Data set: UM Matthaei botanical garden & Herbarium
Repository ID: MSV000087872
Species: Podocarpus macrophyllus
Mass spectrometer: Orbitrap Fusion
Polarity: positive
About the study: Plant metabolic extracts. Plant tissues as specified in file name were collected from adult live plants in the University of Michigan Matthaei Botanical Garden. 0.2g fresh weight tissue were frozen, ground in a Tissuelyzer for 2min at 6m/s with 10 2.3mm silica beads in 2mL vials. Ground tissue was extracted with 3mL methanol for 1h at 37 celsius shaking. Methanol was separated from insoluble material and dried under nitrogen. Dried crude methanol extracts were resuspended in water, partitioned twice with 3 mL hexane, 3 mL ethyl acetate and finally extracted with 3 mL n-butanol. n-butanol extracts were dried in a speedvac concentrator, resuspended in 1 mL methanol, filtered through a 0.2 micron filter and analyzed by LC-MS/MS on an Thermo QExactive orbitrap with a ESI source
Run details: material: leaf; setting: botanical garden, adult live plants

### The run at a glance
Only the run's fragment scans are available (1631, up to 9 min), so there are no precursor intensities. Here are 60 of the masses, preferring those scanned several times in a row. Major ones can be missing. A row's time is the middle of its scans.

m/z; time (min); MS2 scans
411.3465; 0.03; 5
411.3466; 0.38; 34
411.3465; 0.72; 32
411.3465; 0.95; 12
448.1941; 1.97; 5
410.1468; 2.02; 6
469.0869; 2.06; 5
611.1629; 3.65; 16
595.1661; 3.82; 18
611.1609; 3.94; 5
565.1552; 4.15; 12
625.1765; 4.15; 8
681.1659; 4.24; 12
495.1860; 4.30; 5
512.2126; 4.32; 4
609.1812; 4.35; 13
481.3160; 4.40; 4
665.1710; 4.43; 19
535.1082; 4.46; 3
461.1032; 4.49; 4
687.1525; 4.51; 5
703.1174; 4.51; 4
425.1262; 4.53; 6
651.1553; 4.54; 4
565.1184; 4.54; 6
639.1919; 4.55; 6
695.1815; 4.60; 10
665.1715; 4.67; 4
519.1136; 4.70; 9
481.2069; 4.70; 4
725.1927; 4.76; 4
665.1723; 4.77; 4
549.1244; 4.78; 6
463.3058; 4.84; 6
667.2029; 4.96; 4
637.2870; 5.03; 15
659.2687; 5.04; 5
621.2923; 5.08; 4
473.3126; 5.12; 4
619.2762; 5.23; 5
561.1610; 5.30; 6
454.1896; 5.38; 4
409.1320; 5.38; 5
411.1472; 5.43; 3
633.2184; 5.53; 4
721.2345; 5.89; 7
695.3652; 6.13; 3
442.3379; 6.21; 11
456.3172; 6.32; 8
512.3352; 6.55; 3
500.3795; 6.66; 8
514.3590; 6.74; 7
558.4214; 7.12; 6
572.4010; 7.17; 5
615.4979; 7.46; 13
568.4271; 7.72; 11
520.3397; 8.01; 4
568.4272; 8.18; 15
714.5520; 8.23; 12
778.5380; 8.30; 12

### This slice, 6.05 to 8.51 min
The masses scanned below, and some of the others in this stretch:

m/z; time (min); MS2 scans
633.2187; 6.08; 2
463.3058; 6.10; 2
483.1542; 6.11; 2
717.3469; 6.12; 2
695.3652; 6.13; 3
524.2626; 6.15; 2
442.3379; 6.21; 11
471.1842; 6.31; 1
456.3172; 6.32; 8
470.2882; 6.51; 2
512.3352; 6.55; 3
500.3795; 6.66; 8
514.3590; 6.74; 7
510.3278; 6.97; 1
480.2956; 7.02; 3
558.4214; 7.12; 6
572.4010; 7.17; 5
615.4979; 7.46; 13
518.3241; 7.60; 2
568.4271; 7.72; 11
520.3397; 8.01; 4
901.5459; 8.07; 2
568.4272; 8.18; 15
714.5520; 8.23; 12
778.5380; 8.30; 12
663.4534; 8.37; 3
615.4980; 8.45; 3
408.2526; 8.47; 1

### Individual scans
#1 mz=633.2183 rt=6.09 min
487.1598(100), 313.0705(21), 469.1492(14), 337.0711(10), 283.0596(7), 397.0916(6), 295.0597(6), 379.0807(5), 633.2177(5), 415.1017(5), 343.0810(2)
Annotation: Ion C31H37O14+, likely [M+H]+ of C31H36O14; structure open. Estimated probability 0.96.
Assigned peaks:
- 633.2177 = C31H37O14+ precursor
- 487.1598 = C25H27O10+
- 469.1492 = C25H25O9+
- 415.1017 = C21H19O9+
- 397.0916 = C21H17O8+
- 379.0807 = C21H15O7+
- 337.0711 = C19H13O6+
- 313.0705 = C17H13O6+
- 295.0597 = C17H11O5+
- 283.0596 = C16H11O5+

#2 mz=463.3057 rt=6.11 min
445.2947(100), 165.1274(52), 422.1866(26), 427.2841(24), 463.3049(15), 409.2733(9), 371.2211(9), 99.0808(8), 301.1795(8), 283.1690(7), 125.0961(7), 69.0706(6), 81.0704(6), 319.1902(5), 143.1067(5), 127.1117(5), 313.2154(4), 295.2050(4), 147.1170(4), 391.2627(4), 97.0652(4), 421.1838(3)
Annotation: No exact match. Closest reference: Ecdysterone, CC(C)(O)CCC(O)C(C)(O)C1CCC2(O)C3=C(CCC12C)C1(C)CC(O)C(O)CC1C(=O)C3 ([M+H]+ 481.3160), shifted by -18.0106 (-H2O). That gives C27H43O6+. Most simply water lost: an anhydro form, or an in-source dehydration ion of the same compound, position undetermined. Treat the relationship as a lead only.
Assigned peaks:
- 463.3049 = C27H43O6+ precursor
- 445.2947 = C27H41O5+ (loss of H2O)
- 427.2841 = C27H39O4+ (loss of 2 H2O)
- 409.2733 = C27H37O3+ (loss of 3 H2O)
- 391.2627 = C27H35O2+
- 319.1902 = C19H27O4+
- 301.1795 = C19H25O3+
- 165.1274 = C11H17O+
- 147.1170 = C11H15+
- 143.1067 = C8H15O2+
- 127.1117 = C8H15O+
- 125.0961 = C8H13O+
- 99.0808 = C6H11O+
- 97.0652 = C6H9O+
- 81.0704 = C6H9+
- 69.0706 = C5H9+

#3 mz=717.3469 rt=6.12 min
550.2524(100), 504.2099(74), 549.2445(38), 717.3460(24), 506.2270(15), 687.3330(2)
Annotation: Tentative composition C36H54NaO13+. A better scan would help confirm this.

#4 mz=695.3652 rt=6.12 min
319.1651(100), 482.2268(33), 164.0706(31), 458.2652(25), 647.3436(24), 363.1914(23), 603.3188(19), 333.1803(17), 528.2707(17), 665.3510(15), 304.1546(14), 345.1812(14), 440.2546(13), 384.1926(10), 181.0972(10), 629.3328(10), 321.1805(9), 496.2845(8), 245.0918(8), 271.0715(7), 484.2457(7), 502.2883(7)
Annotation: Candidate ion formulas, none certain: C37H51N4O9+, score 0.26.

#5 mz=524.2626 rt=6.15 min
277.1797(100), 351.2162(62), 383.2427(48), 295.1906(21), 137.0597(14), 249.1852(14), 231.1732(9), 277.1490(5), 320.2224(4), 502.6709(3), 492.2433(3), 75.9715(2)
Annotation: Tentative composition C23H43NO10P+. This ion alone may not settle the call. Estimated probability 0.67.
Assigned peaks:
- 383.2427 = C21H35O6+
- 351.2162 = C20H31O5+
- 320.2224 = C19H30NO3+
- 295.1906 = C17H27O4+
- 277.1797 = C17H25O3+
- 249.1852 = C16H25O2+
- 137.0597 = C8H9O2+

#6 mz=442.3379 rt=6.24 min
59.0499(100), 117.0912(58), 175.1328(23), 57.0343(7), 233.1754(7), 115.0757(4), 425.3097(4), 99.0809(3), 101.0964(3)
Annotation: [M+NH4]+ of C21H44O8, probably PPG (7), CC(O)COC(C)COC(C)COC(C)COC(C)COC(C)COC(C)CO. Estimated probability 0.86. Class: Organooxygen compounds.
Structure candidates for C21H44O8 [M+NH4]+, most likely first:
- PPG (7), CC(O)COC(C)COC(C)COC(C)COC(C)COC(C)COC(C)CO: 0.86
- CC(O)COCC(C)OCC(C)OCC(C)OCC(C)OCC(C)OCC(C)O: 0.03
- none of these: 0.11
Assigned peaks:
- 233.1754 = C12H25O4+
- 175.1328 = C9H19O3+
- 117.0912 = C6H13O2+
- 59.0499 = C3H7O+
- 57.0343 = C3H5O+

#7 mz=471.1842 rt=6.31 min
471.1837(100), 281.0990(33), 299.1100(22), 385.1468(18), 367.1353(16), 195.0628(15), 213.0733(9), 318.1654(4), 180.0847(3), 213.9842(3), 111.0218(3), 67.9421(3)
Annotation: [M+Na]+ of C20H32O11, probably CC(O)CC(=O)OC(C)CC(=O)OC(C)CC(=O)OC(C)CC(=O)OC(C)CC(=O)O. Estimated probability 0.78. Class: Carboxylic acids and derivatives.
Structure candidates for C20H32O11 [M+Na]+, most likely first:
- CC(O)CC(=O)OC(C)CC(=O)OC(C)CC(=O)OC(C)CC(=O)OC(C)CC(=O)O: 0.78
- none of these: 0.22
Assigned peaks:
- 471.1837 = C20H32NaO11+ precursor
- 385.1468 = C16H26NaO9+ (loss of C4H6O2)
- 299.1100 = C12H20NaO7+
- 281.0990 = C12H18NaO6+
- 213.0733 = C8H14NaO5+
- 195.0628 = C8H12NaO4+

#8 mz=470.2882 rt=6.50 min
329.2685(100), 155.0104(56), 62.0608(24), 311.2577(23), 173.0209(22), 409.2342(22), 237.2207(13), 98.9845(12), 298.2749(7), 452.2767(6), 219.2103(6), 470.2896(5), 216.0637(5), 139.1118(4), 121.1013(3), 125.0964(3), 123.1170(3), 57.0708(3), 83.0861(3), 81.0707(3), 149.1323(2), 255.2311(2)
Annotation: Ion formula C21H45NO8P+; adduct and structure open. Estimated probability 0.99. Class: Glycerophospholipids.
Assigned peaks:
- 470.2896 = C21H45NO8P+ precursor
- 452.2767 = C21H43NO7P+ (loss of H2O)
- 329.2685 = C19H37O4+
- 311.2577 = C19H35O3+
- 298.2749 = C18H36NO2+
- 237.2207 = C16H29O+
- 219.2103 = C16H27+
- 216.0637 = C5H15NO6P+
- 173.0209 = C3H10O6P+
- 155.0104 = C3H8O5P+
- 98.9845 = H4O4P+
- 62.0608 = C2H8NO+

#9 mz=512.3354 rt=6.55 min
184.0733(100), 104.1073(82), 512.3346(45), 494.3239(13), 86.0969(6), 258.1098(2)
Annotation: A weak lead: LPC 16:0;O, C24H50NO8P, [M+H]+. Estimated probability 0.99.
Assigned peaks:
- 512.3346 = C24H51NO8P+ precursor
- 494.3239 = C24H49NO7P+ (loss of H2O)
- 184.0733 = C5H15NO4P+
- 104.1073 = C5H14NO+
- 86.0969 = C5H12N+

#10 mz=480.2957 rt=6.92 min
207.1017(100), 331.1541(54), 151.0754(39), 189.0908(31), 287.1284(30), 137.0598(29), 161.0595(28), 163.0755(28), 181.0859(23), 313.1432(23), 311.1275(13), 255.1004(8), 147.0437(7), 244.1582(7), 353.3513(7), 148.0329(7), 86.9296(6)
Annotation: Ion C26H42NO7+, likely [M+NH4]+ of C26H38O7; structure open. Estimated probability 0.87.
Assigned peaks:
- 207.1017 = C12H15O3+
- 189.0908 = C12H13O2+
- 181.0859 = C10H13O3+
- 163.0755 = C10H11O2+
- 161.0595 = C10H9O2+
- 151.0754 = C9H11O2+
- 147.0437 = C9H7O2+
- 137.0598 = C8H9O2+

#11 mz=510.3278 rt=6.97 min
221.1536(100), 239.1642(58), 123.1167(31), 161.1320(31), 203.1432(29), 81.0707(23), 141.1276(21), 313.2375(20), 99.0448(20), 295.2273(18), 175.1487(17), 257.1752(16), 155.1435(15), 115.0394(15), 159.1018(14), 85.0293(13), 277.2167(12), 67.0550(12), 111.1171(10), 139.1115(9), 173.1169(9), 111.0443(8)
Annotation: By mass alone: 159.1018 C8H15O3+, 155.1435 C10H19O+, 141.1276 C9H17O+, 139.1115 C9H15O+, 123.1167 C9H15+, 115.0394 C5H7O3+, 111.1171 C8H15+, 111.0443 C6H7O2+. Candidate ion formulas, none certain: C24H48NO10+, score 0.38.

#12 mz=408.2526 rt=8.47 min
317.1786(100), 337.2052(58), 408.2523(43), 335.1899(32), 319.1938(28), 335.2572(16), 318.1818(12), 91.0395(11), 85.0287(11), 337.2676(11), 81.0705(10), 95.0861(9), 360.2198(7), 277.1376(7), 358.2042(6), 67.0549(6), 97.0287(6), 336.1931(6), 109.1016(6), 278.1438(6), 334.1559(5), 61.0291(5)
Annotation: By mass alone: 109.1016 C8H13+, 97.0287 C5H5O2+, 95.0861 C7H11+, 91.0395 C3H7O3+, 85.0287 C4H5O2+.

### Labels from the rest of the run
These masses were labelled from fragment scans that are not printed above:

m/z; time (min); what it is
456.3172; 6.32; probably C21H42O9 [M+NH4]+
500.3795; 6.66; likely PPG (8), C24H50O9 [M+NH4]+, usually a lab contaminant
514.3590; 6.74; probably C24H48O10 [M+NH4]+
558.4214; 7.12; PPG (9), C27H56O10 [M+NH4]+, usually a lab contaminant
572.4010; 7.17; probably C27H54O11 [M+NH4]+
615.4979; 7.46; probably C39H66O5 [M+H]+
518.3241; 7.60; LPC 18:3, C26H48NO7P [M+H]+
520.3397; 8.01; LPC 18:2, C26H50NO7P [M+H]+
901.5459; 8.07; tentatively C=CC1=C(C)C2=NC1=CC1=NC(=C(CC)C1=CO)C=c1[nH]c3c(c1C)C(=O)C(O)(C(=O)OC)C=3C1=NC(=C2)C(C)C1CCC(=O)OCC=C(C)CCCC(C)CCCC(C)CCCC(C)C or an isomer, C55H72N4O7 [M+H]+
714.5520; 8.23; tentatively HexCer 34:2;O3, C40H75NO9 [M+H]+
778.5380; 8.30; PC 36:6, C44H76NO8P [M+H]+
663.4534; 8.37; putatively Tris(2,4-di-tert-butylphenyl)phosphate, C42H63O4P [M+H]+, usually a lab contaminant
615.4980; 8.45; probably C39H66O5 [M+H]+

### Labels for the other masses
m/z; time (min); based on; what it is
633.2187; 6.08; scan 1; probably C31H36O14 [M+H]+
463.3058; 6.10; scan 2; C27H43O6+
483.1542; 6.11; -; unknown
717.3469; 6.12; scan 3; tentatively C36H54NaO13+
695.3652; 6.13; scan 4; unknown
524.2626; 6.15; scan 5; tentatively C23H43NO10P+
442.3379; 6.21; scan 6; likely PPG (7), C21H44O8 [M+NH4]+, usually a lab contaminant
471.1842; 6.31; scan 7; likely CC(O)CC(=O)OC(C)CC(=O)OC(C)CC(=O)OC(C)CC(=O)OC(C)CC(=O)O, C20H32O11 [M+Na]+
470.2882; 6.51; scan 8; C21H45NO8P+
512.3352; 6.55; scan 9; tentatively LPC 16:0;O, C24H50NO8P [M+H]+
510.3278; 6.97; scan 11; unknown
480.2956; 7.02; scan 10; probably C26H38O7 [M+NH4]+
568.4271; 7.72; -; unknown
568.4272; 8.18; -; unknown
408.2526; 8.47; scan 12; unknown